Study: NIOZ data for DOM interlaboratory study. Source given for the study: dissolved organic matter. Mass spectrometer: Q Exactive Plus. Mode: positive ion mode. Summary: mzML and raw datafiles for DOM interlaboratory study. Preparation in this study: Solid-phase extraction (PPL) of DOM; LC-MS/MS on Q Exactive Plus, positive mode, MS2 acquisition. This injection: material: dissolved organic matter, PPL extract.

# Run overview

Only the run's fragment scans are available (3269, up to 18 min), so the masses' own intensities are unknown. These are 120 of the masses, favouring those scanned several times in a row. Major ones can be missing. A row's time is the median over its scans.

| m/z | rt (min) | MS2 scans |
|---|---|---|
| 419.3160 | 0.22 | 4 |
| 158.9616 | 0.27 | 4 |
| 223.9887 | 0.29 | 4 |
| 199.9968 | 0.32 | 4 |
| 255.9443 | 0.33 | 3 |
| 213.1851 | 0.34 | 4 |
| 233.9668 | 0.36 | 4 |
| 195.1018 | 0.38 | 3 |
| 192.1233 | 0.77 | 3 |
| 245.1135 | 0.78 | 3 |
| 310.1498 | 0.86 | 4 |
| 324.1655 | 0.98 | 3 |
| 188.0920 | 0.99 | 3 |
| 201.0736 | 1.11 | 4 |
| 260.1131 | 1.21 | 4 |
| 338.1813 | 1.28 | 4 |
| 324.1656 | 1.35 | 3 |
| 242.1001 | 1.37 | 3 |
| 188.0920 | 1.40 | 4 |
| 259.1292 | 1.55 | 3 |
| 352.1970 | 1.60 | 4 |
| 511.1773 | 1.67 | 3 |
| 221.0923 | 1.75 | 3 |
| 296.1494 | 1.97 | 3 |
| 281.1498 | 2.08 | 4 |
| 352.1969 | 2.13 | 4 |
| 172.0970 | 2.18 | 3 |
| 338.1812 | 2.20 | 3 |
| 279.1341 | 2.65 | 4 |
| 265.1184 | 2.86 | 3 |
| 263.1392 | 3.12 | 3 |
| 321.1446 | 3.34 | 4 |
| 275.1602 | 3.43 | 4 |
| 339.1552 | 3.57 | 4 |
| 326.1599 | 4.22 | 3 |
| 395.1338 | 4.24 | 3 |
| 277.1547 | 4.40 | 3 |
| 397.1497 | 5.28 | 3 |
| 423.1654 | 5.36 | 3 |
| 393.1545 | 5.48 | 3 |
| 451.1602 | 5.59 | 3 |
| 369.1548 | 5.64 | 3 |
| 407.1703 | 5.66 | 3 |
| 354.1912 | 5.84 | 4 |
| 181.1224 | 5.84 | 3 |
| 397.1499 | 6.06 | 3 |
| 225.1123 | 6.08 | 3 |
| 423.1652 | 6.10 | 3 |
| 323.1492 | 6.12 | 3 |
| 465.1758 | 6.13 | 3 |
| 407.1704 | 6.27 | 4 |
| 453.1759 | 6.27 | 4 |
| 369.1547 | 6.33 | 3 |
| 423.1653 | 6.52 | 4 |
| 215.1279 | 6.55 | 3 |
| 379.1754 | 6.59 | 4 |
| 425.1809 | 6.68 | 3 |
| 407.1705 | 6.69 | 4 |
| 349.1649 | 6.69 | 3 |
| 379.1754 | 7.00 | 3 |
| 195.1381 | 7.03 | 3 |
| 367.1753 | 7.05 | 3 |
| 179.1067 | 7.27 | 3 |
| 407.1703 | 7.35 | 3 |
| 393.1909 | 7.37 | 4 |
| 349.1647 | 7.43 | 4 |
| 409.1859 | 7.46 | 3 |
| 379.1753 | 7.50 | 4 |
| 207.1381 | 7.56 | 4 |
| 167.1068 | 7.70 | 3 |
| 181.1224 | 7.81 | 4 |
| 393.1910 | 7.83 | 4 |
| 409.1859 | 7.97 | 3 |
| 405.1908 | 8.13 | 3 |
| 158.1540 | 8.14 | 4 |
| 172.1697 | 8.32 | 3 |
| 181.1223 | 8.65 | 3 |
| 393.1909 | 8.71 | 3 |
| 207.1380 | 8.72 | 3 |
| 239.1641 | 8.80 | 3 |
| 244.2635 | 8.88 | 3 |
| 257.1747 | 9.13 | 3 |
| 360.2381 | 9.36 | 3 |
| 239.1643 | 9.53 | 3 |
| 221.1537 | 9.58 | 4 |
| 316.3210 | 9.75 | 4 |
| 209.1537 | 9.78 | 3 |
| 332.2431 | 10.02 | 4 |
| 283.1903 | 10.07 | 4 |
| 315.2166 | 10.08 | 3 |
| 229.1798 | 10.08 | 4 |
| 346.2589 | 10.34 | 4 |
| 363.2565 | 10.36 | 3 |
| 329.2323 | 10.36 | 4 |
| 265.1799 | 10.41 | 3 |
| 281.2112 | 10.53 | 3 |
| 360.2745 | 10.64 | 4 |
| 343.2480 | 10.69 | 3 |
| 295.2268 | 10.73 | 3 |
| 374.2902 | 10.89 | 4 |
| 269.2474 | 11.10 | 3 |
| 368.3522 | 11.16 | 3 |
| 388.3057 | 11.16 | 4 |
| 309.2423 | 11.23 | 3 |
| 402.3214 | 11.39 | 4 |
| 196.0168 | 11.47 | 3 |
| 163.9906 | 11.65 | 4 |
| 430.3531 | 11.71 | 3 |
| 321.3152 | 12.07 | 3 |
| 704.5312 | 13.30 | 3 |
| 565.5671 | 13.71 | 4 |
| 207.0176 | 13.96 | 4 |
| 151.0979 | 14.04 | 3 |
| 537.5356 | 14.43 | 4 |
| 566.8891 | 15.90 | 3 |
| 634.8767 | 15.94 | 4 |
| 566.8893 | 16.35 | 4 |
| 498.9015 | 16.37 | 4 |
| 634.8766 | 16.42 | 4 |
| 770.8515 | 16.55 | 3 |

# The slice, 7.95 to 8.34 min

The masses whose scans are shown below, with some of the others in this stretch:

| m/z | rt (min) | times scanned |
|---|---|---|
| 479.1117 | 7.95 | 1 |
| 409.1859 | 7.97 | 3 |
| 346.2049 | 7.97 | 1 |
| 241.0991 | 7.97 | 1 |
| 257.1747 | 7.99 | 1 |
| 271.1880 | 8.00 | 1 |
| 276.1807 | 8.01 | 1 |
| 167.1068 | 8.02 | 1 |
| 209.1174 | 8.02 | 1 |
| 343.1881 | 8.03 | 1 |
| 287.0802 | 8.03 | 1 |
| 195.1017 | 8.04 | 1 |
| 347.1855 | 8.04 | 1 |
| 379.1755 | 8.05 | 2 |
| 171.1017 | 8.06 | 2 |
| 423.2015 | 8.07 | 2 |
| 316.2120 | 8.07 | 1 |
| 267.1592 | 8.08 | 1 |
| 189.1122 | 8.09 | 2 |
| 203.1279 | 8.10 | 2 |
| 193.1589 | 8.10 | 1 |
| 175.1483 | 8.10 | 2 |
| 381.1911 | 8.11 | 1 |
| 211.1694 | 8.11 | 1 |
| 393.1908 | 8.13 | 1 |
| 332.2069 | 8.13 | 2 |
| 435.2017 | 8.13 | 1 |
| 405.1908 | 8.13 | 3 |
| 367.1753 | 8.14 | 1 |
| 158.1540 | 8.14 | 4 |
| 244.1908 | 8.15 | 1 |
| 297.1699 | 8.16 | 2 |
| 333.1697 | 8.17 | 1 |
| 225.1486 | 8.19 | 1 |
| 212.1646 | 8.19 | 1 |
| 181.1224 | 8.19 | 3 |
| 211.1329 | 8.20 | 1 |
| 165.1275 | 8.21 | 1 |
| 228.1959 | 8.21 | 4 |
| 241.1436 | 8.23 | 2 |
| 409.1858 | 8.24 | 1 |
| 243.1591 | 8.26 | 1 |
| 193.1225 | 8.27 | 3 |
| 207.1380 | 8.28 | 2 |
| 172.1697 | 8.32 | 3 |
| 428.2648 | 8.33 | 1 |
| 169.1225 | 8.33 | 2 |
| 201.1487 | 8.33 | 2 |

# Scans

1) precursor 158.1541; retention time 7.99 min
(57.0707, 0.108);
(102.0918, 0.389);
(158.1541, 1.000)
Likely formula C9H19NO ([M+H]+, ion C9H20NO+). Estimated probability 0.98.
Peaks:
- m/z 57.0707 C4H9+
- m/z 102.0918 C5H12NO+
- m/z 158.1541 C9H20NO+ (precursor)

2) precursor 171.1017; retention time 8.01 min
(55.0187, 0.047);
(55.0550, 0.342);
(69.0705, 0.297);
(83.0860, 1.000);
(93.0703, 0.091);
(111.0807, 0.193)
Ion formula C9H15O3+; adduct and structure open. Estimated probability 1.00.
Peaks:
- m/z 55.0187 C3H3O+
- m/z 55.0550 C4H7+
- m/z 69.0705 C5H9+
- m/z 83.0860 C6H11+
- m/z 93.0703 C7H9+
- m/z 111.0807 C7H11O+

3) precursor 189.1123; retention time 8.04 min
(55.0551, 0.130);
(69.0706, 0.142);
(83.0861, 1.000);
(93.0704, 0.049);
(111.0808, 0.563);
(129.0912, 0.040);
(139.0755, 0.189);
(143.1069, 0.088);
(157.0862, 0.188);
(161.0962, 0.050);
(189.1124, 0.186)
Ion formula C9H17O4+; adduct and structure open. Estimated probability 1.00.
Peaks:
- m/z 55.0551 C4H7+
- m/z 69.0706 C5H9+
- m/z 83.0861 C6H11+
- m/z 93.0704 C7H9+
- m/z 111.0808 C7H11O+
- m/z 129.0912 C7H13O2+
- m/z 139.0755 C8H11O2+
- m/z 143.1069 C8H15O2+
- m/z 157.0862 C8H13O3+
- m/z 189.1124 C9H17O4+ (precursor)

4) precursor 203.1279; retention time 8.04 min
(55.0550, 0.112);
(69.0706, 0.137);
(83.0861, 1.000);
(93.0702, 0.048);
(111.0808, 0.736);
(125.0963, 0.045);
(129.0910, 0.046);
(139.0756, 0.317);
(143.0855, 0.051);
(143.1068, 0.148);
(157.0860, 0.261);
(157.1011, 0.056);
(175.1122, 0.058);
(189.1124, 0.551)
Likely formula C10H18O4 ([M+H]+, ion C10H19O4+). Estimated probability 0.97. Class: Fatty Acyls.
Possible structures for C10H18O4 [M+H]+ (probability):
- 8-ethoxy-8-oxooctanoic acid, CCOC(=O)CCCCCCC(=O)O (18%)
- Dimethyl suberate, COC(=O)CCCCCCC(=O)OC (13%)
- Sebacic acid, O=C(O)CCCCCCCCC(=O)O (9%)
- COC(=O)CCCCCCCC(=O)O (8%)
- other (52%)
Peaks:
- m/z 55.0550 C4H7+
- m/z 69.0706 C5H9+
- m/z 83.0861 C6H11+
- m/z 93.0702 C7H9+
- m/z 111.0808 C7H11O+
- m/z 125.0963 C8H13O+
- m/z 129.0910 C7H13O2+
- m/z 139.0756 C8H11O2+
- m/z 143.1068 C8H15O2+
- m/z 157.0860 C8H13O3+
- m/z 189.1124 C9H17O4+

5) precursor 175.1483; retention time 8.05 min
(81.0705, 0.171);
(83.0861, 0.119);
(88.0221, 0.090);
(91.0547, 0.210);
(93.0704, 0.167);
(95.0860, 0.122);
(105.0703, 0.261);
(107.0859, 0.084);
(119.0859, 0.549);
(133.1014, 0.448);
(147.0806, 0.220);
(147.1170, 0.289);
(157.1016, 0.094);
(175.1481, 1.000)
Ion formula C13H19+; adduct and structure open. Possibly formed in the source. Estimated probability 1.00.
Peaks:
- m/z 81.0705 C6H9+
- m/z 83.0861 C6H11+
- m/z 91.0547 C7H7+
- m/z 93.0704 C7H9+
- m/z 95.0860 C7H11+
- m/z 105.0703 C8H9+
- m/z 107.0859 C8H11+
- m/z 119.0859 C9H11+
- m/z 133.1014 C10H13+
- m/z 147.1170 C11H15+
- m/z 175.1481 C13H19+ (precursor)

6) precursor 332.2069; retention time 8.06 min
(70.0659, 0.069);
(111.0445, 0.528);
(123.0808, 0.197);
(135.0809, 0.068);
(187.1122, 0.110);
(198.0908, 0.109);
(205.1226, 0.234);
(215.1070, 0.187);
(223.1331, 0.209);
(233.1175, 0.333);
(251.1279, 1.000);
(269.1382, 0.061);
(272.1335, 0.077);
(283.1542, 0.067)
Likely formula C16H26O6 ([M+NH4]+, ion C16H30NO6+). Estimated probability 0.97.
Peaks:
- m/z 111.0445 C6H7O2+
- m/z 123.0808 C8H11O+
- m/z 135.0809 C9H11O+
- m/z 187.1122 C13H15O+
- m/z 205.1226 C13H17O2+
- m/z 215.1070 C14H15O2+
- m/z 223.1331 C13H19O3+
- m/z 233.1175 C14H17O3+
- m/z 251.1279 C14H19O4+
- m/z 283.1542 C15H23O5+

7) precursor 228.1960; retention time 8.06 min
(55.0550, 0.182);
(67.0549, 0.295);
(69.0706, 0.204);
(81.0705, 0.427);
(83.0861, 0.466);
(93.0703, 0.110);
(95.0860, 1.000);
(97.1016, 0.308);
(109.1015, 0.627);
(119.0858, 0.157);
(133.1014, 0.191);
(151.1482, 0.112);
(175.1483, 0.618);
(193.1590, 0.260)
Ion formula C13H26NO2+; adduct and structure open. Estimated probability 1.00. Class: Fatty Acyls.
Peaks:
- m/z 55.0550 C4H7+
- m/z 67.0549 C5H7+
- m/z 69.0706 C5H9+
- m/z 81.0705 C6H9+
- m/z 83.0861 C6H11+
- m/z 93.0703 C7H9+
- m/z 95.0860 C7H11+
- m/z 97.1016 C7H13+
- m/z 109.1015 C8H13+
- m/z 119.0858 C9H11+
- m/z 133.1014 C10H13+
- m/z 151.1482 C11H19+
- m/z 175.1483 C13H19+
- m/z 193.1590 C13H21O+

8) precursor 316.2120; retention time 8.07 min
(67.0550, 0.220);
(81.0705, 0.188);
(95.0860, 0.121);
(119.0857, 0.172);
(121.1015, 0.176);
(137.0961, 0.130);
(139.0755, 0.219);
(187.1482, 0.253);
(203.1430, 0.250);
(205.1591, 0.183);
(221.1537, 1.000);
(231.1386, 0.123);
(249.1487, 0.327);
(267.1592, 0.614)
Ion formula C16H30NO5+; adduct and structure open. Estimated probability 1.00.
Peaks:
- m/z 67.0550 C5H7+
- m/z 81.0705 C6H9+
- m/z 95.0860 C7H11+
- m/z 119.0857 C9H11+
- m/z 121.1015 C9H13+
- m/z 137.0961 C9H13O+
- m/z 139.0755 C8H11O2+
- m/z 187.1482 C14H19+
- m/z 203.1430 C14H19O+
- m/z 205.1591 C14H21O+
- m/z 221.1537 C14H21O2+
- m/z 231.1386 C15H19O2+
- m/z 249.1487 C15H21O3+
- m/z 267.1592 C15H23O4+

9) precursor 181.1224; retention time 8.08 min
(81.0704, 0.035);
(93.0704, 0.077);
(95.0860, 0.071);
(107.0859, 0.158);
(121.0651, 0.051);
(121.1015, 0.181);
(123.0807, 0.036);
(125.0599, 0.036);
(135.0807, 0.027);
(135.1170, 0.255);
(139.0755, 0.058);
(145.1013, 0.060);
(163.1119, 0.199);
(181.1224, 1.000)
Level 2: Dihydroactinidiolide | C11H16O2 | [M+H]+ | CC1(C)CCCC2(C)OC(=O)C=C12. (Organoheterocyclic compounds > Benzofurans).
Peaks:
- m/z 81.0704 C6H9+
- m/z 93.0704 C7H9+
- m/z 95.0860 C7H11+
- m/z 107.0859 C8H11+
- m/z 121.0651 C8H9O+
- m/z 121.1015 C9H13+
- m/z 123.0807 C8H11O+
- m/z 125.0599 C7H9O2+
- m/z 135.1170 C10H15+
- m/z 139.0755 C8H11O2+
- m/z 145.1013 C11H13+
- m/z 163.1119 C11H15O+
- m/z 181.1224 C11H17O2+ (precursor)

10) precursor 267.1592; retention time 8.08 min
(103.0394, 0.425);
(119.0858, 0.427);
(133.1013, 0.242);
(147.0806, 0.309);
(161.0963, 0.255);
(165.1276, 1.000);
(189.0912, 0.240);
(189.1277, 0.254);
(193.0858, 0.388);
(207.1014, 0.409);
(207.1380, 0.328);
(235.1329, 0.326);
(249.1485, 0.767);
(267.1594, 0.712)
Ion formula C15H23O4+; adduct and structure open. Estimated probability 1.00.
Peaks:
- m/z 103.0394 C4H7O3+
- m/z 119.0858 C9H11+
- m/z 133.1013 C10H13+
- m/z 147.0806 C10H11O+
- m/z 161.0963 C11H13O+
- m/z 165.1276 C11H17O+
- m/z 189.0912 C12H13O2+
- m/z 189.1277 C13H17O+
- m/z 193.0858 C11H13O3+
- m/z 207.1014 C12H15O3+
- m/z 207.1380 C13H19O2+
- m/z 235.1329 C14H19O3+
- m/z 249.1485 C15H21O3+
- m/z 267.1594 C15H23O4+ (precursor)

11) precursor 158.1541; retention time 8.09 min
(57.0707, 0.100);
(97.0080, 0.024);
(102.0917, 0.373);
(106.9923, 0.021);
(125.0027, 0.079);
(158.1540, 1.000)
Likely formula C9H19NO ([M+H]+, ion C9H20NO+). Estimated probability 0.95.
Peaks:
- m/z 57.0707 C4H9+
- m/z 102.0917 C5H12NO+
- m/z 158.1540 C9H20NO+ (precursor)

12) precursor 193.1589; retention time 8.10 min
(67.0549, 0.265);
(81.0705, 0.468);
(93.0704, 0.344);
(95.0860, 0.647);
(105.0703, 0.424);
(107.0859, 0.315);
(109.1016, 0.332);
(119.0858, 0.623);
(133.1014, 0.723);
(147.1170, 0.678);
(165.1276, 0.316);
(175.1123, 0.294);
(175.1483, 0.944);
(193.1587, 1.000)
Ion formula C13H21O+; adduct and structure open. Possibly formed in the source. Estimated probability 1.00.
Peaks:
- m/z 67.0549 C5H7+
- m/z 81.0705 C6H9+
- m/z 93.0704 C7H9+
- m/z 95.0860 C7H11+
- m/z 105.0703 C8H9+
- m/z 107.0859 C8H11+
- m/z 109.1016 C8H13+
- m/z 119.0858 C9H11+
- m/z 133.1014 C10H13+
- m/z 147.1170 C11H15+
- m/z 165.1276 C11H17O+
- m/z 175.1483 C13H19+
- m/z 193.1587 C13H21O+ (precursor)

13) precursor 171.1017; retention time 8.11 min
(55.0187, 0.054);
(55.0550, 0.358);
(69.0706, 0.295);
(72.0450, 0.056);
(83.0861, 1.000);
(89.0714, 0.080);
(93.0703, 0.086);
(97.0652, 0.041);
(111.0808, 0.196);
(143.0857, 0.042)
Ion formula C9H15O3+; adduct and structure open. Estimated probability 1.00.
Peaks:
- m/z 55.0187 C3H3O+
- m/z 55.0550 C4H7+
- m/z 69.0706 C5H9+
- m/z 83.0861 C6H11+
- m/z 93.0703 C7H9+
- m/z 97.0652 C6H9O+
- m/z 111.0808 C7H11O+

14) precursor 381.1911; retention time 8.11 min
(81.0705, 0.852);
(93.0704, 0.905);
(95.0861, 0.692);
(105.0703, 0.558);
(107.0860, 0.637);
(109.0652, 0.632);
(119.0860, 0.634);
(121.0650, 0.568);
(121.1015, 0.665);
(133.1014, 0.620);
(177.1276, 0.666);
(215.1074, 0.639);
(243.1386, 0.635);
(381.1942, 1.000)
Likely formula C20H28O7 ([M+H]+, ion C20H29O7+). Estimated probability 0.93.
Peaks:
- m/z 81.0705 C6H9+
- m/z 93.0704 C7H9+
- m/z 95.0861 C7H11+
- m/z 105.0703 C8H9+
- m/z 107.0860 C8H11+
- m/z 109.0652 C7H9O+
- m/z 119.0860 C9H11+
- m/z 121.0650 C8H9O+
- m/z 121.1015 C9H13+
- m/z 133.1014 C10H13+
- m/z 177.1276 C12H17O+
- m/z 215.1074 C14H15O2+
- m/z 243.1386 C16H19O2+
- m/z 381.1942 C20H29O7+ (precursor)

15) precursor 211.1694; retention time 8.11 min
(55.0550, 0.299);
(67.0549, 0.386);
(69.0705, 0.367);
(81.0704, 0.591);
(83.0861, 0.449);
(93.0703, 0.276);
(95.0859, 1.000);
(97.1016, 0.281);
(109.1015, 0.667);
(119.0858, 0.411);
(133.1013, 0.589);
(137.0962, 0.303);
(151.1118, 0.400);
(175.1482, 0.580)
Probably FA 13:1;O, C13H24O3, as [M+H-H2O]+. Estimated probability 0.73.
Peaks:
- m/z 55.0550 C4H7+
- m/z 67.0549 C5H7+
- m/z 69.0705 C5H9+
- m/z 81.0704 C6H9+
- m/z 83.0861 C6H11+
- m/z 93.0703 C7H9+
- m/z 95.0859 C7H11+
- m/z 97.1016 C7H13+
- m/z 109.1015 C8H13+
- m/z 133.1013 C10H13+
- m/z 137.0962 C9H13O+
- m/z 151.1118 C10H15O+
- m/z 175.1482 C13H19+

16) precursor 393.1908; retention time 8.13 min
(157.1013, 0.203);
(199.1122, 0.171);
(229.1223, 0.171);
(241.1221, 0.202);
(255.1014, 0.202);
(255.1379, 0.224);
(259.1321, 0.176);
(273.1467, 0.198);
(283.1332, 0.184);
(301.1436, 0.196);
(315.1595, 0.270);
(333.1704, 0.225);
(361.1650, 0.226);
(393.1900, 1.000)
Ion formula C21H29O7+; adduct and structure open. Estimated probability 0.99.
Peaks:
- m/z 157.1013 C12H13+
- m/z 199.1122 C14H15O+
- m/z 229.1223 C15H17O2+
- m/z 241.1221 C16H17O2+
- m/z 255.1379 C17H19O2+
- m/z 283.1332 C18H19O3+
- m/z 301.1436 C18H21O4+
- m/z 315.1595 C19H23O4+
- m/z 333.1704 C19H25O5+
- m/z 361.1650 C20H25O6+
- m/z 393.1900 C21H29O7+ (precursor)

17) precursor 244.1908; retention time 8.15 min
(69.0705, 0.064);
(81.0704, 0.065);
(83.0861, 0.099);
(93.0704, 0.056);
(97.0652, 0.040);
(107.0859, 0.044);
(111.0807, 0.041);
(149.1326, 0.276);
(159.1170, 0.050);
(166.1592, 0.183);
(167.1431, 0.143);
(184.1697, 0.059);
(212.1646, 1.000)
Likely formula C13H25NO3 ([M+H]+, ion C13H26NO3+). Estimated probability 1.00. Class: Fatty Acyls.
Peaks:
- m/z 69.0705 C5H9+
- m/z 81.0704 C6H9+
- m/z 83.0861 C6H11+
- m/z 93.0704 C7H9+
- m/z 97.0652 C6H9O+
- m/z 107.0859 C8H11+
- m/z 111.0807 C7H11O+
- m/z 149.1326 C11H17+
- m/z 159.1170 C12H15+
- m/z 166.1592 C11H20N+
- m/z 167.1431 C11H19O+
- m/z 184.1697 C11H22NO+
- m/z 212.1646 C12H22NO2+

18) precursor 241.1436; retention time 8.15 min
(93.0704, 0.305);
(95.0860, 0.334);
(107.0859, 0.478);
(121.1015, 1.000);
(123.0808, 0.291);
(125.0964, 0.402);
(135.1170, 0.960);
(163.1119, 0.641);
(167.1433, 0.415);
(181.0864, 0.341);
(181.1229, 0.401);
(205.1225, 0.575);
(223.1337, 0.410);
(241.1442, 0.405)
Likely formula C13H20O4 ([M+H]+, ion C13H21O4+). Estimated probability 0.93.
Peaks:
- m/z 93.0704 C7H9+
- m/z 95.0860 C7H11+
- m/z 107.0859 C8H11+
- m/z 121.1015 C9H13+
- m/z 123.0808 C8H11O+
- m/z 125.0964 C8H13O+
- m/z 135.1170 C10H15+
- m/z 163.1119 C11H15O+
- m/z 167.1433 C11H19O+
- m/z 181.0864 C10H13O3+
- m/z 181.1229 C11H17O2+
- m/z 205.1225 C13H17O2+
- m/z 223.1337 C13H19O3+
- m/z 241.1442 C13H21O4+ (precursor)

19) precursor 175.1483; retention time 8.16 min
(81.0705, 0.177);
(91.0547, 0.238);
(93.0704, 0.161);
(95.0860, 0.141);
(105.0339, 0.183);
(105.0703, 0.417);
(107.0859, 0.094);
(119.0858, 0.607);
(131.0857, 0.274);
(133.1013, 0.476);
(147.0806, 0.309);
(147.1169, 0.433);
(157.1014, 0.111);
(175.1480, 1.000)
Ion formula C13H19+; adduct and structure open. Possibly formed in the source. Estimated probability 1.00.
Peaks:
- m/z 81.0705 C6H9+
- m/z 91.0547 C7H7+
- m/z 93.0704 C7H9+
- m/z 95.0860 C7H11+
- m/z 105.0703 C8H9+
- m/z 107.0859 C8H11+
- m/z 119.0858 C9H11+
- m/z 131.0857 C10H11+
- m/z 133.1013 C10H13+
- m/z 147.1169 C11H15+
- m/z 175.1480 C13H19+ (precursor)

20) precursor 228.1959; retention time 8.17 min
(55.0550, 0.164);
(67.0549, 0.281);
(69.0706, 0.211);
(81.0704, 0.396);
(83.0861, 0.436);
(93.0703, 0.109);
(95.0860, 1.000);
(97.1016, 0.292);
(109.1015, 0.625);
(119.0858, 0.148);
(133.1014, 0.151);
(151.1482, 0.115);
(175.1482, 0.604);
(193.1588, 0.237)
Ion formula C13H26NO2+; adduct and structure open. Estimated probability 1.00. Class: Fatty Acyls.
Peaks:
- m/z 55.0550 C4H7+
- m/z 67.0549 C5H7+
- m/z 69.0706 C5H9+
- m/z 81.0704 C6H9+
- m/z 83.0861 C6H11+
- m/z 93.0703 C7H9+
- m/z 95.0860 C7H11+
- m/z 97.1016 C7H13+
- m/z 109.1015 C8H13+
- m/z 119.0858 C9H11+
- m/z 133.1014 C10H13+
- m/z 151.1482 C11H19+
- m/z 175.1482 C13H19+
- m/z 193.1588 C13H21O+

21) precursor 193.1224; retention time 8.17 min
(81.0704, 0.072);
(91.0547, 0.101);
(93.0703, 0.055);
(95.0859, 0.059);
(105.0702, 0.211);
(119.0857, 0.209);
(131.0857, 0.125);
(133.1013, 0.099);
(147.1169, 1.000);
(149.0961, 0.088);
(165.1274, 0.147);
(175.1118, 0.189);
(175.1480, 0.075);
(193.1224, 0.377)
Ion formula C12H17O2+; adduct and structure open. Estimated probability 1.00.
Peaks:
- m/z 81.0704 C6H9+
- m/z 91.0547 C7H7+
- m/z 93.0703 C7H9+
- m/z 95.0859 C7H11+
- m/z 105.0702 C8H9+
- m/z 119.0857 C9H11+
- m/z 131.0857 C10H11+
- m/z 133.1013 C10H13+
- m/z 147.1169 C11H15+
- m/z 149.0961 C10H13O+
- m/z 165.1274 C11H17O+
- m/z 175.1118 C12H15O+
- m/z 193.1224 C12H17O2+ (precursor)

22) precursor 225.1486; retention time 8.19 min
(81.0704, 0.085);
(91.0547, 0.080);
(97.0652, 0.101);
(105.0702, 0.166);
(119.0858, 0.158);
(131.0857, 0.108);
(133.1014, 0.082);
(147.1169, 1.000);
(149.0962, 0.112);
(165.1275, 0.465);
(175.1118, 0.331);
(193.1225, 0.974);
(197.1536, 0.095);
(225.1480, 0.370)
Ion formula C13H21O3+; adduct and structure open. Estimated probability 1.00.
Peaks:
- m/z 81.0704 C6H9+
- m/z 91.0547 C7H7+
- m/z 97.0652 C6H9O+
- m/z 105.0702 C8H9+
- m/z 119.0858 C9H11+
- m/z 131.0857 C10H11+
- m/z 133.1014 C10H13+
- m/z 147.1169 C11H15+
- m/z 149.0962 C10H13O+
- m/z 165.1275 C11H17O+
- m/z 175.1118 C12H15O+
- m/z 193.1225 C12H17O2+
- m/z 197.1536 C12H21O2+
- m/z 225.1480 C13H21O3+ (precursor)

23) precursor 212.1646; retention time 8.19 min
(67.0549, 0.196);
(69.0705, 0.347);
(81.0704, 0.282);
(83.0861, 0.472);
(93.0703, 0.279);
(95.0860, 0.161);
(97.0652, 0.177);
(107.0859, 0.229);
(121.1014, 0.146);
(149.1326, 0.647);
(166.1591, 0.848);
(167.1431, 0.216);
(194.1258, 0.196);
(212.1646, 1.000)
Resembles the [M+H-H2O]+ spectrum of Dodecanedioic acid (O=C(O)CCCCCCCCCCC(=O)O, m/z 213.1485); the precursor differs by +HN -O. Ion formula C12H22NO2+. The formula is firmer than the structure.
Peaks:
- m/z 67.0549 C5H7+
- m/z 69.0705 C5H9+
- m/z 81.0704 C6H9+
- m/z 83.0861 C6H11+
- m/z 93.0703 C7H9+
- m/z 95.0860 C7H11+
- m/z 97.0652 C6H9O+
- m/z 107.0859 C8H11+
- m/z 121.1014 C9H13+
- m/z 149.1326 C11H17+
- m/z 166.1591 C11H20N+
- m/z 167.1431 C11H19O+
- m/z 212.1646 C12H22NO2+ (precursor)

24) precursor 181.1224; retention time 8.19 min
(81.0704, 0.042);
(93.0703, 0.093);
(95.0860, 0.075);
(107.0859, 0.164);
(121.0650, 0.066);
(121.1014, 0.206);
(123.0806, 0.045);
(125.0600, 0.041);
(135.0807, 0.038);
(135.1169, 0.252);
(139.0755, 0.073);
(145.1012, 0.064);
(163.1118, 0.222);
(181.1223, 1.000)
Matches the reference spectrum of Dihydroactinidiolide. Formula C11H16O2, ion [M+H]+, structure C1CCC2(C)OC(=O)C=C2C1(C)C. Compound class: Organoheterocyclic compounds / Benzofurans.
Peaks:
- m/z 81.0704 C6H9+
- m/z 93.0703 C7H9+
- m/z 95.0860 C7H11+
- m/z 107.0859 C8H11+
- m/z 121.0650 C8H9O+
- m/z 121.1014 C9H13+
- m/z 123.0806 C8H11O+
- m/z 125.0600 C7H9O2+
- m/z 135.1169 C10H15+
- m/z 139.0755 C8H11O2+
- m/z 145.1012 C11H13+
- m/z 163.1118 C11H15O+
- m/z 181.1223 C11H17O2+ (precursor)

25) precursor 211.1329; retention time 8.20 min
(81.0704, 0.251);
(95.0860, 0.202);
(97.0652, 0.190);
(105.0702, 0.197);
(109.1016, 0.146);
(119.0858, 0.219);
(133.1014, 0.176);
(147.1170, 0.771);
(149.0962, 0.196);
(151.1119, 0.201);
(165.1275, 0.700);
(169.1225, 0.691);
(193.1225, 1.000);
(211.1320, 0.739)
Tentative: Jasmonic acid (C12H18O3, [M+H]+), CCC=CCC1C(=O)CCC1CC(=O)O, or a close isomer. Belongs to Lipids and lipid-like molecules / Fatty Acyls.
Peaks:
- m/z 81.0704 C6H9+
- m/z 95.0860 C7H11+
- m/z 97.0652 C6H9O+
- m/z 105.0702 C8H9+
- m/z 109.1016 C8H13+
- m/z 119.0858 C9H11+
- m/z 133.1014 C10H13+
- m/z 147.1170 C11H15+
- m/z 149.0962 C10H13O+
- m/z 151.1119 C10H15O+
- m/z 165.1275 C11H17O+
- m/z 169.1225 C10H17O2+
- m/z 193.1225 C12H17O2+
- m/z 211.1320 C12H19O3+ (precursor)

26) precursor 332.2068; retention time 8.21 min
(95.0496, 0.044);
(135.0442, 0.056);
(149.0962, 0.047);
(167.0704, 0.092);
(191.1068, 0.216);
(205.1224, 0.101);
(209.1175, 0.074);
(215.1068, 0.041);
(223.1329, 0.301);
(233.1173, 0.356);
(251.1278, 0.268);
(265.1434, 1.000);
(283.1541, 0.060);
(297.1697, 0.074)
Likely formula C16H26O6 ([M+NH4]+, ion C16H30NO6+). Estimated probability 1.00.
Peaks:
- m/z 95.0496 C6H7O+
- m/z 135.0442 C8H7O2+
- m/z 149.0962 C10H13O+
- m/z 167.0704 C9H11O3+
- m/z 205.1224 C13H17O2+
- m/z 215.1068 C14H15O2+
- m/z 223.1329 C13H19O3+
- m/z 233.1173 C14H17O3+
- m/z 251.1278 C14H19O4+
- m/z 265.1434 C15H21O4+
- m/z 283.1541 C15H23O5+
- m/z 297.1697 C16H25O5+

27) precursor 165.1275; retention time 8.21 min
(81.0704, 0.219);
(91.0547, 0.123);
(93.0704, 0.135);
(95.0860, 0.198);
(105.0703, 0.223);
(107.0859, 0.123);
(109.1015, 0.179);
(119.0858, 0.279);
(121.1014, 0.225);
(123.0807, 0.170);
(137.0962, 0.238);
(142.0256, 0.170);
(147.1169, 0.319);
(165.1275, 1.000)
Ion formula C11H17O+; adduct and structure open. Estimated probability 1.00. Class: Organooxygen compounds.
Peaks:
- m/z 81.0704 C6H9+
- m/z 91.0547 C7H7+
- m/z 93.0704 C7H9+
- m/z 95.0860 C7H11+
- m/z 105.0703 C8H9+
- m/z 107.0859 C8H11+
- m/z 109.1015 C8H13+
- m/z 119.0858 C9H11+
- m/z 121.1014 C9H13+
- m/z 123.0807 C8H11O+
- m/z 137.0962 C9H13O+
- m/z 147.1169 C11H15+
- m/z 165.1275 C11H17O+ (precursor)

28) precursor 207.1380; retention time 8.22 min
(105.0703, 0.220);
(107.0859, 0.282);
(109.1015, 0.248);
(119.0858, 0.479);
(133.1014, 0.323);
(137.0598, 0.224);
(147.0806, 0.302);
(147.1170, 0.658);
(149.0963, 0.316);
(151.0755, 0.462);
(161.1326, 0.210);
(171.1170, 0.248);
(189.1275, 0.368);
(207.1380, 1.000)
Ion formula C13H19O2+; adduct and structure open. Estimated probability 1.00.
Peaks:
- m/z 105.0703 C8H9+
- m/z 107.0859 C8H11+
- m/z 109.1015 C8H13+
- m/z 119.0858 C9H11+
- m/z 133.1014 C10H13+
- m/z 137.0598 C8H9O2+
- m/z 147.0806 C10H11O+
- m/z 147.1170 C11H15+
- m/z 149.0963 C10H13O+
- m/z 151.0755 C9H11O2+
- m/z 161.1326 C12H17+
- m/z 171.1170 C13H15+
- m/z 189.1275 C13H17O+
- m/z 207.1380 C13H19O2+ (precursor)

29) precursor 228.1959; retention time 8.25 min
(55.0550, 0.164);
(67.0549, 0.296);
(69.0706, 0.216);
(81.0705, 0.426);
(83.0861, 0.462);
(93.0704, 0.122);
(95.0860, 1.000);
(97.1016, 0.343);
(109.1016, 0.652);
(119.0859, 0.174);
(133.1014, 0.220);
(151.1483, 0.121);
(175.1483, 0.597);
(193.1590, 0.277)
Ion formula C13H26NO2+; adduct and structure open. Estimated probability 1.00. Class: Fatty Acyls.
Peaks:
- m/z 55.0550 C4H7+
- m/z 67.0549 C5H7+
- m/z 69.0706 C5H9+
- m/z 81.0705 C6H9+
- m/z 83.0861 C6H11+
- m/z 93.0704 C7H9+
- m/z 95.0860 C7H11+
- m/z 97.1016 C7H13+
- m/z 109.1016 C8H13+
- m/z 119.0859 C9H11+
- m/z 133.1014 C10H13+
- m/z 151.1483 C11H19+
- m/z 175.1483 C13H19+
- m/z 193.1590 C13H21O+

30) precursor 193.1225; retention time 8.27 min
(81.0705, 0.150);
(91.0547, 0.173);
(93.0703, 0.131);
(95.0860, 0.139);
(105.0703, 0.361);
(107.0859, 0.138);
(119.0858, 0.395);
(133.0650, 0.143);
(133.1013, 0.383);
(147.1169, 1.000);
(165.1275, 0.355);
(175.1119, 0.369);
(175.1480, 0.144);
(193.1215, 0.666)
Ion formula C12H17O2+; adduct and structure open. Estimated probability 1.00.
Peaks:
- m/z 81.0705 C6H9+
- m/z 91.0547 C7H7+
- m/z 93.0703 C7H9+
- m/z 95.0860 C7H11+
- m/z 105.0703 C8H9+
- m/z 107.0859 C8H11+
- m/z 119.0858 C9H11+
- m/z 133.0650 C9H9O+
- m/z 133.1013 C10H13+
- m/z 147.1169 C11H15+
- m/z 165.1275 C11H17O+
- m/z 175.1119 C12H15O+
- m/z 193.1215 C12H17O2+ (precursor)

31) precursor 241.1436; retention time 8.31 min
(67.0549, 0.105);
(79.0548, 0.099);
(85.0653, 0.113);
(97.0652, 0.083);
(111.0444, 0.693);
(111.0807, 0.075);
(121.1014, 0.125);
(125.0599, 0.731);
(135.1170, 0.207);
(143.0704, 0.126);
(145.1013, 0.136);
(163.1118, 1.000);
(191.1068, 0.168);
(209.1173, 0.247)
Ion formula C13H21O4+; adduct and structure open. Estimated probability 0.99.
Peaks:
- m/z 67.0549 C5H7+
- m/z 79.0548 C6H7+
- m/z 85.0653 C5H9O+
- m/z 97.0652 C6H9O+
- m/z 111.0444 C6H7O2+
- m/z 111.0807 C7H11O+
- m/z 121.1014 C9H13+
- m/z 125.0599 C7H9O2+
- m/z 135.1170 C10H15+
- m/z 143.0704 C7H11O3+
- m/z 145.1013 C11H13+
- m/z 163.1118 C11H15O+
- m/z 191.1068 C12H15O2+
- m/z 209.1173 C12H17O3+

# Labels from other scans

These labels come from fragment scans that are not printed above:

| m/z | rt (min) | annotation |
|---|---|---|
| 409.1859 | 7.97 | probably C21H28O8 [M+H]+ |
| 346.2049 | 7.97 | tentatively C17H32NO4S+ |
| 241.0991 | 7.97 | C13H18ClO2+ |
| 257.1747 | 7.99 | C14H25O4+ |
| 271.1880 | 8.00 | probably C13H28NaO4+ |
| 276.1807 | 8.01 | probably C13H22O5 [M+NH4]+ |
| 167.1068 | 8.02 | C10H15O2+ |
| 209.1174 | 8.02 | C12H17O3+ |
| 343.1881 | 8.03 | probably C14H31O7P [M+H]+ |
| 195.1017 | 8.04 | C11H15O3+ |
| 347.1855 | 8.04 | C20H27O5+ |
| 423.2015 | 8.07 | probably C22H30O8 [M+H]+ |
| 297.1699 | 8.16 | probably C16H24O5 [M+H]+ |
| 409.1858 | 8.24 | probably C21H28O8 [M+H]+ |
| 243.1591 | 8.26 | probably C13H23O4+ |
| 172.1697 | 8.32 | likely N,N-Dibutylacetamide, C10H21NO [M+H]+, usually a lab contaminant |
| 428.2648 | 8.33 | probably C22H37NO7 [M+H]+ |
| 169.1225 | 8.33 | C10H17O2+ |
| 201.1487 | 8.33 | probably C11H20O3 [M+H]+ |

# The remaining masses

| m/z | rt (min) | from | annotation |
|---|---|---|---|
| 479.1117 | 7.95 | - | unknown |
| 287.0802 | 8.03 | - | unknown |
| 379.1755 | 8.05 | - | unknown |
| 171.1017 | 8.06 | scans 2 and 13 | C9H15O3+ |
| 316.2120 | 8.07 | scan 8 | C16H30NO5+ |
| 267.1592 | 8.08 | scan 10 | C15H23O4+ |
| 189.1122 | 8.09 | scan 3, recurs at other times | C9H17O4+ (perhaps background, or a peak's tail) |
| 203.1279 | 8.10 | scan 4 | probably C10H18O4 [M+H]+ |
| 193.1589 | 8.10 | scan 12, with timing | probably [M+H-2H2O]+ of the molecule that gives 211.1694 (likely FA 13:1;O) |
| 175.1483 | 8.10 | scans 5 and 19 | C13H19+ |
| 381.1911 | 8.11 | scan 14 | probably C20H28O7 [M+H]+ |
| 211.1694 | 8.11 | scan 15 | likely FA 13:1;O, C13H24O3 [M+H-H2O]+ |
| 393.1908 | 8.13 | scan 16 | C21H29O7+ |
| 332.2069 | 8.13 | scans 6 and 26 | probably C16H26O6 [M+NH4]+ |
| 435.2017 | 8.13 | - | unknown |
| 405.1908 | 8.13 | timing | probably [M+H-H2O]+ of the molecule that gives 423.2015 (C22H30O8) |
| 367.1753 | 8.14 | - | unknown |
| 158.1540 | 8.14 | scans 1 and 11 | probably C9H19NO [M+H]+ |
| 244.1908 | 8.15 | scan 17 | probably C13H25NO3 [M+H]+ |
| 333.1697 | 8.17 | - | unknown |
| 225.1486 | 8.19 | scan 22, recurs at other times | C13H21O3+ (perhaps background, or a peak's tail) |
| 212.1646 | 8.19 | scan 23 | C12H22NO2+ |
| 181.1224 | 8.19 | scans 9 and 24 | putatively Dihydroactinidiolide, C11H16O2 [M+H]+ |
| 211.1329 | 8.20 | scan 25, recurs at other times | tentatively Jasmonic acid or an isomer, C12H18O3 [M+H]+ (perhaps background, or a peak's tail) |
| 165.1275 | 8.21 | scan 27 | C11H17O+ |
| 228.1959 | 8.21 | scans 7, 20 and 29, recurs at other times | C13H26NO2+ (perhaps background, or a peak's tail) |
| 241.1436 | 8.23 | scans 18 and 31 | probably C13H20O4 [M+H]+ |
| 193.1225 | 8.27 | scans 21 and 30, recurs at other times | C12H17O2+ (perhaps background, or a peak's tail) |
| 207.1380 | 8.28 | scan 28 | C13H19O2+ |

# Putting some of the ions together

- At 8.07 min, 2 masses probably come from one molecule, C22H30O8: 423.2015 [M+H]+ and 405.1908 [M+H-H2O]+.
- At 8.11 min, 2 masses probably come from one molecule, likely FA 13:1;O (C13H24O3): 211.1694 [M+H-H2O]+ and 193.1589 [M+H-2H2O]+.